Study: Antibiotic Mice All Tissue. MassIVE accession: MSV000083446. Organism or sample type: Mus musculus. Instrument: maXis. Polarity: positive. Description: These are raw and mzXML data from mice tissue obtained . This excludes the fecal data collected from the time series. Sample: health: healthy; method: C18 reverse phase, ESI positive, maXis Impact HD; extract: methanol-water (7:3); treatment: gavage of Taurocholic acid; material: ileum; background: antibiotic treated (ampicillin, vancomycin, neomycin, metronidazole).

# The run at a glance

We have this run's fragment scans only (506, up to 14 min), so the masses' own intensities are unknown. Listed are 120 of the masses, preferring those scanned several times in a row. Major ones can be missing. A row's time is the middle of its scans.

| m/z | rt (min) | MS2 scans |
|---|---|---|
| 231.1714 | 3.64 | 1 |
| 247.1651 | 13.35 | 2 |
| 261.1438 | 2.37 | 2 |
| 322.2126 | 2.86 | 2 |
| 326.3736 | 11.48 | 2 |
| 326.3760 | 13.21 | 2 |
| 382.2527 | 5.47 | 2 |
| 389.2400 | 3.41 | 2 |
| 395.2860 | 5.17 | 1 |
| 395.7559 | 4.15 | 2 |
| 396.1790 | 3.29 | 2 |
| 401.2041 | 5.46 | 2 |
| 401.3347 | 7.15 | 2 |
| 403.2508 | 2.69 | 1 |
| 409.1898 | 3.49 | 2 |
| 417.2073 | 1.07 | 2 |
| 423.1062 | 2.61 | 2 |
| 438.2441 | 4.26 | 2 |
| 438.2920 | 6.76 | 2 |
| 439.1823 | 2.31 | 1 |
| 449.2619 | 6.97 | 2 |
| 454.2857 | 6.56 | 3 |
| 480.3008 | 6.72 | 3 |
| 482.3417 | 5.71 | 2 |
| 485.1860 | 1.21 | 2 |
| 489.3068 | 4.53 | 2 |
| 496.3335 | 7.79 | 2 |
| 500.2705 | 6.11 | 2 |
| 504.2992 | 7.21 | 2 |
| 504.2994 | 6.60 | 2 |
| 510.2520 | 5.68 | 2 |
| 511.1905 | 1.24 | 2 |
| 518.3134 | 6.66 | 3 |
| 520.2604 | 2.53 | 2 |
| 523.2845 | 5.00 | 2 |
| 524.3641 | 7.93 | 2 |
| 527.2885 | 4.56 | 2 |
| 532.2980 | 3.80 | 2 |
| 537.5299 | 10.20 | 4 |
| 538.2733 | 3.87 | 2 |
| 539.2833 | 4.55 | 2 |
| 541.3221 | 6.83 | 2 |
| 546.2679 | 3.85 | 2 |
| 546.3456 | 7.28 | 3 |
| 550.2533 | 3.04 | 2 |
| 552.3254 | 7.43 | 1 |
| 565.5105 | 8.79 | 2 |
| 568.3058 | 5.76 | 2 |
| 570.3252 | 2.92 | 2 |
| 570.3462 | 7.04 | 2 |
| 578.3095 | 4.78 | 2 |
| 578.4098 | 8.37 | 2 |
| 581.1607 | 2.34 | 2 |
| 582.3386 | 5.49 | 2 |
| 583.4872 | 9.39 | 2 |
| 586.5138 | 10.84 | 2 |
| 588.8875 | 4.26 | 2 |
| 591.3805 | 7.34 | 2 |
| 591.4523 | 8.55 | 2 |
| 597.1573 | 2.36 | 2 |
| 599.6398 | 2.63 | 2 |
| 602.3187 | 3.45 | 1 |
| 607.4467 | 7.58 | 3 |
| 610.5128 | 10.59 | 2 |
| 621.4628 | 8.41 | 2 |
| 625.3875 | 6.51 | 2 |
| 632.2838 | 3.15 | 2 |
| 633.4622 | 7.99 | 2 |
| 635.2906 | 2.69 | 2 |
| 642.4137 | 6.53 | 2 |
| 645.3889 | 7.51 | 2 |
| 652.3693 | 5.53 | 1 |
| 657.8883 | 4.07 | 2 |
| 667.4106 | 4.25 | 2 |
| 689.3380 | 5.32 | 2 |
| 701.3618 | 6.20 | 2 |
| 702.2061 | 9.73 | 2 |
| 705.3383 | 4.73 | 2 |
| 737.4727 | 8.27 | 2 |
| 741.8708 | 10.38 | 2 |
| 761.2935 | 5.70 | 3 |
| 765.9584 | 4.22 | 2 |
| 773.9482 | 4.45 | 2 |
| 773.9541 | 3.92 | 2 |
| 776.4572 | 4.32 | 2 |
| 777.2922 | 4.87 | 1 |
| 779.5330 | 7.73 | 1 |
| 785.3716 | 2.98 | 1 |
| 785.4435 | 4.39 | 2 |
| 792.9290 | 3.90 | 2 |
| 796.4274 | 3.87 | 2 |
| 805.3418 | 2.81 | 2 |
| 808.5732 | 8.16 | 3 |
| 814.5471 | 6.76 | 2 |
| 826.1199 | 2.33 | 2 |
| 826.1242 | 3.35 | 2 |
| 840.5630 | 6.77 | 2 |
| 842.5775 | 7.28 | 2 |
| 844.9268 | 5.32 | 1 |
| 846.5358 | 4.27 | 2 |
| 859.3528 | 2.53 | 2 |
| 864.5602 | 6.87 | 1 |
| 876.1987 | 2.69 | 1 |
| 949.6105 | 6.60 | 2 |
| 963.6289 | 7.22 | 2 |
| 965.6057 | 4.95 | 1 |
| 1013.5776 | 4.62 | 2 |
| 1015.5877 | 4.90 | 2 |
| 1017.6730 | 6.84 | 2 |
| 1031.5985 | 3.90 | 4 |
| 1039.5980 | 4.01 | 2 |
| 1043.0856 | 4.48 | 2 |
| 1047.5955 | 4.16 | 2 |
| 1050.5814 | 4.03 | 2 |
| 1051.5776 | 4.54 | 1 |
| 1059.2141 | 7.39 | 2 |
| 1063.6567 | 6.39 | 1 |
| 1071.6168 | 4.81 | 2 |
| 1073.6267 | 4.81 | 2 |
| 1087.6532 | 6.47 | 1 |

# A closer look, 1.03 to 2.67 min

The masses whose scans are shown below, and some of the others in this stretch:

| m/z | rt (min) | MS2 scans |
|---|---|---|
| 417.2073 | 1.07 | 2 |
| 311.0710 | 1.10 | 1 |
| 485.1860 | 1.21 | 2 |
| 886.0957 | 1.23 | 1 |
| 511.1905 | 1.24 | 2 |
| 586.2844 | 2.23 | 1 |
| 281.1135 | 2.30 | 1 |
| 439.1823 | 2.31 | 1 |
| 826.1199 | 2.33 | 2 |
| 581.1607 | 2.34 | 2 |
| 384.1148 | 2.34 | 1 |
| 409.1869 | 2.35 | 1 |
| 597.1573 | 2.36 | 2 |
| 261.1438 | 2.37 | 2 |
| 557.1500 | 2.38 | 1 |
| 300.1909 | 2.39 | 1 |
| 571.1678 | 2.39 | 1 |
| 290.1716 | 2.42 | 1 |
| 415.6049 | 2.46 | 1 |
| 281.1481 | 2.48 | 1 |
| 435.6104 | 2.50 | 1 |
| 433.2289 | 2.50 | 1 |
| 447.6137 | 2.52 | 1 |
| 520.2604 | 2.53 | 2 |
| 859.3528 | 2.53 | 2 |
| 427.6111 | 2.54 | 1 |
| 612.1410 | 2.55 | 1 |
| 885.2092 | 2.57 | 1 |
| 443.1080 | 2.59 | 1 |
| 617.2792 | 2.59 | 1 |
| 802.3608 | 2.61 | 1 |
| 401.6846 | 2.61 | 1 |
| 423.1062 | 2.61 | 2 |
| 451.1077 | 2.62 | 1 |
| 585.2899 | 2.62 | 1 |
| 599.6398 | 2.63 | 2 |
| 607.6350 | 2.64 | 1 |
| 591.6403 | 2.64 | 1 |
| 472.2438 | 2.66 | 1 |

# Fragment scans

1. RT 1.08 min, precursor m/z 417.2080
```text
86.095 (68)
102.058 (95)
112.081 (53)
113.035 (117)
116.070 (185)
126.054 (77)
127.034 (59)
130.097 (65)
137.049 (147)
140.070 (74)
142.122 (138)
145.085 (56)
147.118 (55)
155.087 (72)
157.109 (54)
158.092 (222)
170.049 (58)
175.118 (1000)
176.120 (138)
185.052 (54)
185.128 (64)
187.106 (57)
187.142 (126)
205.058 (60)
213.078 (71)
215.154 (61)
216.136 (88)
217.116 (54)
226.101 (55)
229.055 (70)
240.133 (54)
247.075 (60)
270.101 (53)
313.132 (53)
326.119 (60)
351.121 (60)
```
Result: Small ions: 116.070 C5H10NO2+, 86.095 C5H12N+. No confident formula. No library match.

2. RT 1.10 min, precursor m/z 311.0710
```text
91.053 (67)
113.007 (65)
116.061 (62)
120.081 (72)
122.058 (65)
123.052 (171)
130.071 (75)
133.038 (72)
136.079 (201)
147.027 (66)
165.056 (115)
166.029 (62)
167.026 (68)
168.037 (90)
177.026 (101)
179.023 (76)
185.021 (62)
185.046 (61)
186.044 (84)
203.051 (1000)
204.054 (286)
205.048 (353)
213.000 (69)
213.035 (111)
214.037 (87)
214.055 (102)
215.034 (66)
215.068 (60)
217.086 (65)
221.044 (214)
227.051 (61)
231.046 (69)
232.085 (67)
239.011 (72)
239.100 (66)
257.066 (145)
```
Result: Small ions: 120.081 C8H10N+. No confident formula. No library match.

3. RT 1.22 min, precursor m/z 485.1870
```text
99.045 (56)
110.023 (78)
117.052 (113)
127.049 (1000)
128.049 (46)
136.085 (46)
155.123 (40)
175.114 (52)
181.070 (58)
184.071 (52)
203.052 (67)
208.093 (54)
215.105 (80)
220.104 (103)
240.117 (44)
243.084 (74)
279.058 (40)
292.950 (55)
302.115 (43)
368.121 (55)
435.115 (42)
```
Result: Composition C20H29N4O10+; not identified further. Estimated probability 1.00. Likely class: Pyrimidine nucleosides.
Annotated peaks: 99.045: C5H7O2+ | 110.023: C5H4NO2+ | 127.049: C5H7N2O2+ | 128.049: C9H6N+ | 181.070: C6H13O6+ | 184.071: C7H10N3O3+ | 215.105: C14H15O2+ | 240.117: C7H18N3O6+

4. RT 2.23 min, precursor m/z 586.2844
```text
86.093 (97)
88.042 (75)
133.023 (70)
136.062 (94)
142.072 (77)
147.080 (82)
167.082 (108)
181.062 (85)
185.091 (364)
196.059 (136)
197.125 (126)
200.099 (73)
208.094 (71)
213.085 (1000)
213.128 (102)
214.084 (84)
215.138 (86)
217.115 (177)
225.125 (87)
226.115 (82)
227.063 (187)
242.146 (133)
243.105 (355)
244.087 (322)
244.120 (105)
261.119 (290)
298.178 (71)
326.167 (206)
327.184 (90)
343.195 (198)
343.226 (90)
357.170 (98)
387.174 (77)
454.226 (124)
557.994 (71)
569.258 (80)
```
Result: Likely formula C24H39N7O10 ([M+H]+, ion C24H40N7O10+). Estimated probability 0.84. Likely class: Polypeptides. This scan alone may not settle the call.
Annotated peaks: 136.062: C5H6N5+ | 147.080: C10H11O+ | 167.082: C8H11N2O2+ | 181.062: C8H9N2O3+ | 185.091: C8H13N2O3+ | 196.059: C9H10NO4+ | 197.125: C5H17N4O4+ | 208.094: C7H10N7O+ | 214.084: C9H8N7+ | 215.138: C10H19N2O3+ | 226.115: C5H16N5O5+ | 227.063: C4H11N4O7+ | 242.146: C6H20N5O5+ | 261.119: C9H17N4O5+ | 326.167: C10H24N5O7+ | 569.258: C24H37N6O10+

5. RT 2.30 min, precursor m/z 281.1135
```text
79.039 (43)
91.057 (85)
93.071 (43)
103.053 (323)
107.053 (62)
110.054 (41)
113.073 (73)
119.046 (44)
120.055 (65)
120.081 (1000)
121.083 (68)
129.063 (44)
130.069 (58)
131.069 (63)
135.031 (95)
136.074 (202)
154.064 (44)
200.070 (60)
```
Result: [M+H]+ of C13H16N2O5; probably Asp-Phe, NC(CC(=O)O)C(=O)NC(Cc1ccccc1)C(=O)O or a near isomer. Estimated probability 0.77. Likely class: Carboxylic acids and derivatives. This scan alone may not settle the call.
Annotated peaks: 79.039: C2H7O3+ | 93.071: C7H9+ | 103.053: C8H7+ | 119.046: C3H7N2O3+ | 120.081: C8H10N+ | 131.069: C6H11O3+ | 154.064: C11H8N+ | 200.070: C12H10NO2+

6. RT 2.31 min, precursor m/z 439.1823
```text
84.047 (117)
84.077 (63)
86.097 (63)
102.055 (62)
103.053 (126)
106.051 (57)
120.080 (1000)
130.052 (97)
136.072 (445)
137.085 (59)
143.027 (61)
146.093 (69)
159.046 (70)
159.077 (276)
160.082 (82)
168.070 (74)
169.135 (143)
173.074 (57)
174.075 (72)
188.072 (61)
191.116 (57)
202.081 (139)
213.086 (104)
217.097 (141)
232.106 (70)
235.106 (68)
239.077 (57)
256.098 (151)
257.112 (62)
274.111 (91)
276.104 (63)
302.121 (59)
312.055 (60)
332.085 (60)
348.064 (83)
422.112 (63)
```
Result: Small ions: 120.080 C8H10N+, 102.055 C4H8NO2+, 86.097 C5H12N+. Commonly read as 120.080 (phenylalanine immonium), though other structures fit. No confident formula. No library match.

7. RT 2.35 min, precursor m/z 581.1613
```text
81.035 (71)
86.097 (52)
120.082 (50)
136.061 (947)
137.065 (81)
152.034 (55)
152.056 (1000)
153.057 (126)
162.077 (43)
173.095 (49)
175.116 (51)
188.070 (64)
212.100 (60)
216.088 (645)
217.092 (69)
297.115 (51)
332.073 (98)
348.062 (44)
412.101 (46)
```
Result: Likely formula C20H25N10O9P ([M+H]+, ion C20H26N10O9P+). Estimated probability 0.79. Likely class: Purine nucleotides.
Possible structures for C20H25N10O9P [M+H]+ (probability): Nc1nc2c(ncn2C2CC(O)C(COP(=O)(O)OC3CC(n4cnc5c(N)ncnc54)OC3CO)O2)c(=O)[nH]1, p=25% | Nc1nc2c(ncn2C2CC(O)C(COP(=O)(O)OCC3OC(n4cnc5c(N)ncnc54)CC3O)O2)c(=O)[nH]1, p=20% | Nc1nc2c(ncn2C2CC(OP(=O)(O)OCC3OC(n4cnc5c(N)ncnc54)CC3O)C(CO)O2)c(=O)[nH]1, p=6% | Nc1nc2c(ncn2C2OC(CO)CC2OP(=O)(O)OCC2OC(n3cnc4c(N)ncnc43)CC2O)c(=O)[nH]1, p=4% | none of these, p=45%
Annotated peaks: 86.097: C5H12N+ | 152.056: C5H6N5O+ | 162.077: C7H8N5+

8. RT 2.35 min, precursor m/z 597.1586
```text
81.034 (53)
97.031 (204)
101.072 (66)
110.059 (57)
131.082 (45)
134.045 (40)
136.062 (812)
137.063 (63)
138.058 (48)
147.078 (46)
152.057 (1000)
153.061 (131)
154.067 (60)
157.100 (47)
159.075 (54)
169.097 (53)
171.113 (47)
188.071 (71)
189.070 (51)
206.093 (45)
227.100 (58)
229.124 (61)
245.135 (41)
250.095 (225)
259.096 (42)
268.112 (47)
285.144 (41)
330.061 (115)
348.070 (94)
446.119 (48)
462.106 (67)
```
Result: Best ion formula, uncertain: C20H26N10O10P+. Estimated probability 0.61. Likely class: Purine nucleotides.
Possible structures for C20H25N10O10P [M+H]+ (probability): Nc1ncnc2c1ncn2C1OC(COP(=O)(O)OC2C(CO)OC(n3cnc4c(N)ncnc43)C2O)C(O)C1O, p=15% | Nc1ncnc2c1ncn2C1OC(COP(=O)(O)OC2C(O)C(CO)OC2n2cnc3c(N)ncnc32)C(O)C1O, p=6% | Nc1ncc2ncn(C3OC(COP(=O)(O)C4C(O)C(CO)OC4n4cnc5c(=O)[nH]c(N)nc54)C(O)C3O)c2n1, p=4% | none of these, p=75%
Annotated peaks: 81.034: C5H5O+ | 110.059: C6H8NO+ | 131.082: C5H11N2O2+ | 136.062: C5H6N5+ | 157.100: C12H13+ | 159.075: C6H11N2O3+ | 188.071: C11H10NO2+

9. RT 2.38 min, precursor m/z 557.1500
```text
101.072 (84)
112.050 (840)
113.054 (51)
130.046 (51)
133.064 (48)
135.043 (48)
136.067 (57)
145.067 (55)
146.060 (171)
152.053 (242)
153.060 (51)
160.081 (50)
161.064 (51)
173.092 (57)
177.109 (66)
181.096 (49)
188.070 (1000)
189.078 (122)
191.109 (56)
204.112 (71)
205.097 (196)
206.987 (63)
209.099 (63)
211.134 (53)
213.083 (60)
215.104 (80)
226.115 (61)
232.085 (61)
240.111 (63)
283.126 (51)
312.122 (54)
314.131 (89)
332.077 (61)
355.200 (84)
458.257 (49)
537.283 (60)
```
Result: Best ion formula, uncertain: C19H26N8O10P+. Estimated probability 0.56.
Annotated peaks: 112.050: C4H6N3O+ | 226.115: C5H16N5O5+ | 355.200: C17H23N8O+

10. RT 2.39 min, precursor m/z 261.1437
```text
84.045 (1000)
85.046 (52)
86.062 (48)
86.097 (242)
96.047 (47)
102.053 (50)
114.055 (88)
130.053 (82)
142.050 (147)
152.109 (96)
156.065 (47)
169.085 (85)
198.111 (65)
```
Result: [M+H]+ of C11H20N2O5; probably gamma-Glutamylleucine, CC(C)CC(NC(=O)CCC(N)C(=O)O)C(=O)O or a near isomer. Estimated probability 0.88. Likely class: Carboxylic acids and derivatives.
Possible structures for C11H20N2O5 [M+H]+ (probability): gamma-Glutamylleucine, CC(C)CC(NC(=O)CCC(N)C(=O)O)C(=O)O, p=46% | gamma-Glu-Ile, CCC(C)C(NC(=O)CCC(N)C(=O)O)C(=O)O, p=5% | CC(C)CC(NC(CCC(N)=O)C(=O)O)C(=O)O, p=4% | Glu-Leu, CC(C)CC(NC(=O)C(N)CCC(=O)O)C(=O)O, p=3% | none of these, p=42%
Annotated peaks: 84.045: C4H6NO+ | 86.097: C5H12N+ | 114.055: C5H8NO2+ | 142.050: C6H8NO3+ | 156.065: C7H10NO3+ | 169.085: C9H13O3+ | 198.111: C10H16NO3+

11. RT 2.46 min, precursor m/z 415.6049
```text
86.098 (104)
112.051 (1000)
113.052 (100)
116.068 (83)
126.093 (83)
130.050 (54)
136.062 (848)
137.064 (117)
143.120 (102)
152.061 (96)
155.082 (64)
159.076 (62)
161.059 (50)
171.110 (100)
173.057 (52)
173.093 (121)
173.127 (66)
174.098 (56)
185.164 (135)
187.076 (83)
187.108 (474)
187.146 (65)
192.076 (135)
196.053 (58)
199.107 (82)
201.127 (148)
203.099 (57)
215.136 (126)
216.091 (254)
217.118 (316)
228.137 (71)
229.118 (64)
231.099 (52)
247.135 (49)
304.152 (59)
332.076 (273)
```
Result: Small ions: 159.076 C6H11N2O3+, 130.050 C5H8NO3+. No confident formula. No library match.

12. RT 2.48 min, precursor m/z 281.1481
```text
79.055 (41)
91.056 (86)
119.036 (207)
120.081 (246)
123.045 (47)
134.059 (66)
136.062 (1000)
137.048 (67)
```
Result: Small ions: 120.081 C8H10N+. Commonly read as 120.081 (phenylalanine immonium), though other structures fit. Ranked ion formulas (unconfirmed): C14H21N2O4+ 0.22. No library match.

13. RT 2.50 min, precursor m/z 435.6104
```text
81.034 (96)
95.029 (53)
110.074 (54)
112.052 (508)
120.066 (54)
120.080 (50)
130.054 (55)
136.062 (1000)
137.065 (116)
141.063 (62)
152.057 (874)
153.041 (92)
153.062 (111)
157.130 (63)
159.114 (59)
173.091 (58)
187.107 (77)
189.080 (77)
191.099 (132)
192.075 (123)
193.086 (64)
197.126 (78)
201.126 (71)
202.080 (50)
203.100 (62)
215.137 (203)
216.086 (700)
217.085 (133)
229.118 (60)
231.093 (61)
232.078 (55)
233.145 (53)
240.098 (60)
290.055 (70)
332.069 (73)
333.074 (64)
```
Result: Small ions: 120.080 C8H10N+, 81.034 C5H5O+. No confident formula. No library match.

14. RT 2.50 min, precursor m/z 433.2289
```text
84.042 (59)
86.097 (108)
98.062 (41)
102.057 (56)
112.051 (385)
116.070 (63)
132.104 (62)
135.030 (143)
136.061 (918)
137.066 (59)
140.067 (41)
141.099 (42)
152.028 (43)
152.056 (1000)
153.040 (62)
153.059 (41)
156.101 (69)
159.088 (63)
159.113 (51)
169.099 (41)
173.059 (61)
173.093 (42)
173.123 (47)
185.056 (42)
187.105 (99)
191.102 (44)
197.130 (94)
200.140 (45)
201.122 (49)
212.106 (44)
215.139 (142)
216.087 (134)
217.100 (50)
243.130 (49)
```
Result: Best ion formula, uncertain: C18H33N4O8+. The call may need more than this one scan. Estimated probability 0.54.
Annotated peaks: 86.097: C5H12N+ | 112.051: C4H6N3O+ | 116.070: C5H10NO2+ | 136.061: C4H10NO4+ | 152.056: C4H10NO5+ | 156.101: C8H14NO2+ | 159.088: C5H11N4O2+ | 159.113: C7H15N2O2+ | 173.059: C11H9O2+ | 185.056: C7H9N2O4+ | 191.102: C7H15N2O4+ | 201.122: C9H17N2O3+ | 212.106: C14H14NO+ | 215.139: C10H19N2O3+ | 216.087: C9H14NO5+ | 243.130: C6H19N4O6+

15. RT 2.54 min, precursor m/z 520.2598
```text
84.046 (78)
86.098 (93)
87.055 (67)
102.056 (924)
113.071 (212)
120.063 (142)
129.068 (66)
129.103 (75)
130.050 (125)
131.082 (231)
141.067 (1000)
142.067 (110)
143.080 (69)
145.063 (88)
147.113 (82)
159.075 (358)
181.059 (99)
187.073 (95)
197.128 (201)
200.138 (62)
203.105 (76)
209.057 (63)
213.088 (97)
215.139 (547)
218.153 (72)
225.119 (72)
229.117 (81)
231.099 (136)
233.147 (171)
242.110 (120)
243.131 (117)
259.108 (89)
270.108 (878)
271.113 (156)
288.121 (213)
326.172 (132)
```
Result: Likely formula C21H37N5O10 ([M+H]+, ion C21H38N5O10+). Estimated probability 0.81.
Annotated peaks: 87.055: C3H7N2O+ | 102.056: C4H8NO2+ | 113.071: C5H9N2O+ | 129.103: C6H13N2O+ | 130.050: C5H8NO3+ | 131.082: C5H11N2O2+ | 141.067: C6H9N2O2+ | 143.080: C6H11N2O2+ | 147.113: C6H15N2O2+ | 159.075: C6H11N2O3+ | 197.128: C10H17N2O2+ | 200.138: C9H18N3O2+ | 213.088: C9H13N2O4+ | 215.139: C10H19N2O3+ | 218.153: C14H20NO+ | 225.119: C6H17N4O5+ | 229.117: C10H17N2O4+ | 231.099: C12H13N3O2+• | 242.110: C5H16N5O6+ | 243.131: C6H19N4O6+ | 259.108: C14H15N2O3+ | 270.108: C11H16N3O5+ | 326.172: C15H24N3O5+

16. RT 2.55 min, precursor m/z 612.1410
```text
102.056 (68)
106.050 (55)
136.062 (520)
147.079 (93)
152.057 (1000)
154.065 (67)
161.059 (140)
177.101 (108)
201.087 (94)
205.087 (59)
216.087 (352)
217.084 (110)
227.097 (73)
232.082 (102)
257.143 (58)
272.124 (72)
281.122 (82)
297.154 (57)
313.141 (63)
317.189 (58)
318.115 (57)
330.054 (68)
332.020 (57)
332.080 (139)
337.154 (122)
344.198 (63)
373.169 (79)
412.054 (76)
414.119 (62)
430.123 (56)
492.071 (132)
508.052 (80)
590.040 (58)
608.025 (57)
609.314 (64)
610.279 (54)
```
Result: Small ions: 106.050 C3H8NO3+, 102.056 C4H8NO2+. No confident formula. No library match.

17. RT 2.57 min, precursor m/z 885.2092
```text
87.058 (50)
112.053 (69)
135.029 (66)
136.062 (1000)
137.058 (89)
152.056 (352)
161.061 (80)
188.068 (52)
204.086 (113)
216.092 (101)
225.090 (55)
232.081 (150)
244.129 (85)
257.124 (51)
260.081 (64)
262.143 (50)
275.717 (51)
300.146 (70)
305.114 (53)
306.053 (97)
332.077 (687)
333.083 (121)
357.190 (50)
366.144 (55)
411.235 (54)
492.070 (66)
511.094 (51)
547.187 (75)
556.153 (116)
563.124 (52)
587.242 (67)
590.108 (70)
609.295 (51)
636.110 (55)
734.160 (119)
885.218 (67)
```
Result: Best ion formula, uncertain: C30H39N12O16P2+. Estimated probability 0.61. Likely class: Pyrimidine nucleotides.
Possible structures for C30H38N12O16P2 [M+H]+ (probability): Cc1cn(C2CC(OP(=O)(O)OCC3OC(n4cnc5c(N)ncnc54)CC3OP(=O)(O)OCC3OC(n4cnc5c(=O)[nH]c(N)nc54)CC3O)C(CO)O2)c(=O)[nH]c1=O, p=34% | Cc1cn(C2CC(O)C(COP(=O)(O)OC3CC(n4cnc5c(=O)[nH]c(N)nc54)OC3COP(=O)(O)OC3CC(n4cnc5c(N)ncnc54)OC3CO)O2)c(=O)[nH]c1=O, p=11% | Cc1cn(C2CC(OP(=O)(O)OCC3OC(n4cnc5c(=O)[nH]c(N)nc54)CC3OP(=O)(O)OCC3OC(n4cnc5c(N)ncnc54)CC3O)C(CO)O2)c(=O)[nH]c1=O, p=8% | none of these, p=47%

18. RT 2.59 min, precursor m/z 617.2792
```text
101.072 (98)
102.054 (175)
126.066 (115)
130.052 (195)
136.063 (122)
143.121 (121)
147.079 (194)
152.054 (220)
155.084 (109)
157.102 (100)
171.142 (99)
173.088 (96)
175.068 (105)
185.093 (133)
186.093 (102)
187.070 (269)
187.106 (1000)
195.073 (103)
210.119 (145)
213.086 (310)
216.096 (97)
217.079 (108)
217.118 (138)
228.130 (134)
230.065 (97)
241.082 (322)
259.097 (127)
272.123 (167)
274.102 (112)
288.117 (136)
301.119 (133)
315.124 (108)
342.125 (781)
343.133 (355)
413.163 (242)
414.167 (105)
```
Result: Small ions: 102.054 C4H8NO2+, 101.072 C4H9N2O+. No confident formula. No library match.

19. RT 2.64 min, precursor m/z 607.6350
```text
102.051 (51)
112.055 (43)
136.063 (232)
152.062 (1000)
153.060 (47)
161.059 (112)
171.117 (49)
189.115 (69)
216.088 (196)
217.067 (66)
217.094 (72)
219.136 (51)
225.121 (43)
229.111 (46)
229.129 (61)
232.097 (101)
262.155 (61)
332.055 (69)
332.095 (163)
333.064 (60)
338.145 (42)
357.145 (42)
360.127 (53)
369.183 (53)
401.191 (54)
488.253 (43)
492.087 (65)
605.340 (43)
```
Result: Ranked ion formulas (unconfirmed): C41H83O2+ 0.11. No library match.

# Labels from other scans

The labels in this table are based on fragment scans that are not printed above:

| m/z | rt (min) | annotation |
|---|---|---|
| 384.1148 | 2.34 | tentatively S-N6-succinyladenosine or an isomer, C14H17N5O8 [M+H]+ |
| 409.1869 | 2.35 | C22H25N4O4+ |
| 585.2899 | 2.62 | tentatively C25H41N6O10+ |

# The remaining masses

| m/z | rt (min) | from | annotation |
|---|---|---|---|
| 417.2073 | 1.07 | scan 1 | unknown |
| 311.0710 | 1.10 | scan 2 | unknown |
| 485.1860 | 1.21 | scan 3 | C20H29N4O10+ |
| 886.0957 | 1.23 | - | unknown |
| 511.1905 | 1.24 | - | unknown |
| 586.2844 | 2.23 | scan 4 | probably C24H39N7O10 [M+H]+ |
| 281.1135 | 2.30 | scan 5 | likely Asp-Phe or an isomer, C13H16N2O5 [M+H]+ |
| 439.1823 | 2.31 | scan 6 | unknown |
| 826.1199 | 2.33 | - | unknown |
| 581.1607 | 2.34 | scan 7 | probably C20H25N10O9P [M+H]+ |
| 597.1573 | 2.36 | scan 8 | tentatively C20H26N10O10P+ |
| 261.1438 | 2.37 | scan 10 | likely gamma-Glutamylleucine or an isomer, C11H20N2O5 [M+H]+ |
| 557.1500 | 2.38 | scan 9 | tentatively C19H26N8O10P+ |
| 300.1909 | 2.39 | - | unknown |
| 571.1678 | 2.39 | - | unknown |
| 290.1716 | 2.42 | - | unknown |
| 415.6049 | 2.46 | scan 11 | unknown |
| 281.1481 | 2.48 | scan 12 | unknown |
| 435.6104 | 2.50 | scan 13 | unknown |
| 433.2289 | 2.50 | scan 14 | tentatively C18H33N4O8+ |
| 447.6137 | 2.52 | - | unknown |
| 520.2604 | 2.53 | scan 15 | probably C21H37N5O10 [M+H]+ |
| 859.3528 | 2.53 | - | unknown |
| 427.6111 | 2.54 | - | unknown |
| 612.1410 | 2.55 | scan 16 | unknown |
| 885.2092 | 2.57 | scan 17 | tentatively C30H39N12O16P2+ |
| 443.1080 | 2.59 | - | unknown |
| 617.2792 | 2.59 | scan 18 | unknown |
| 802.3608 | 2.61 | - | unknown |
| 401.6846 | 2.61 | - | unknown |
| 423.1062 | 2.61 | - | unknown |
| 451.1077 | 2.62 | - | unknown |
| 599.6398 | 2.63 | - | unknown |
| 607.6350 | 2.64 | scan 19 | unknown |
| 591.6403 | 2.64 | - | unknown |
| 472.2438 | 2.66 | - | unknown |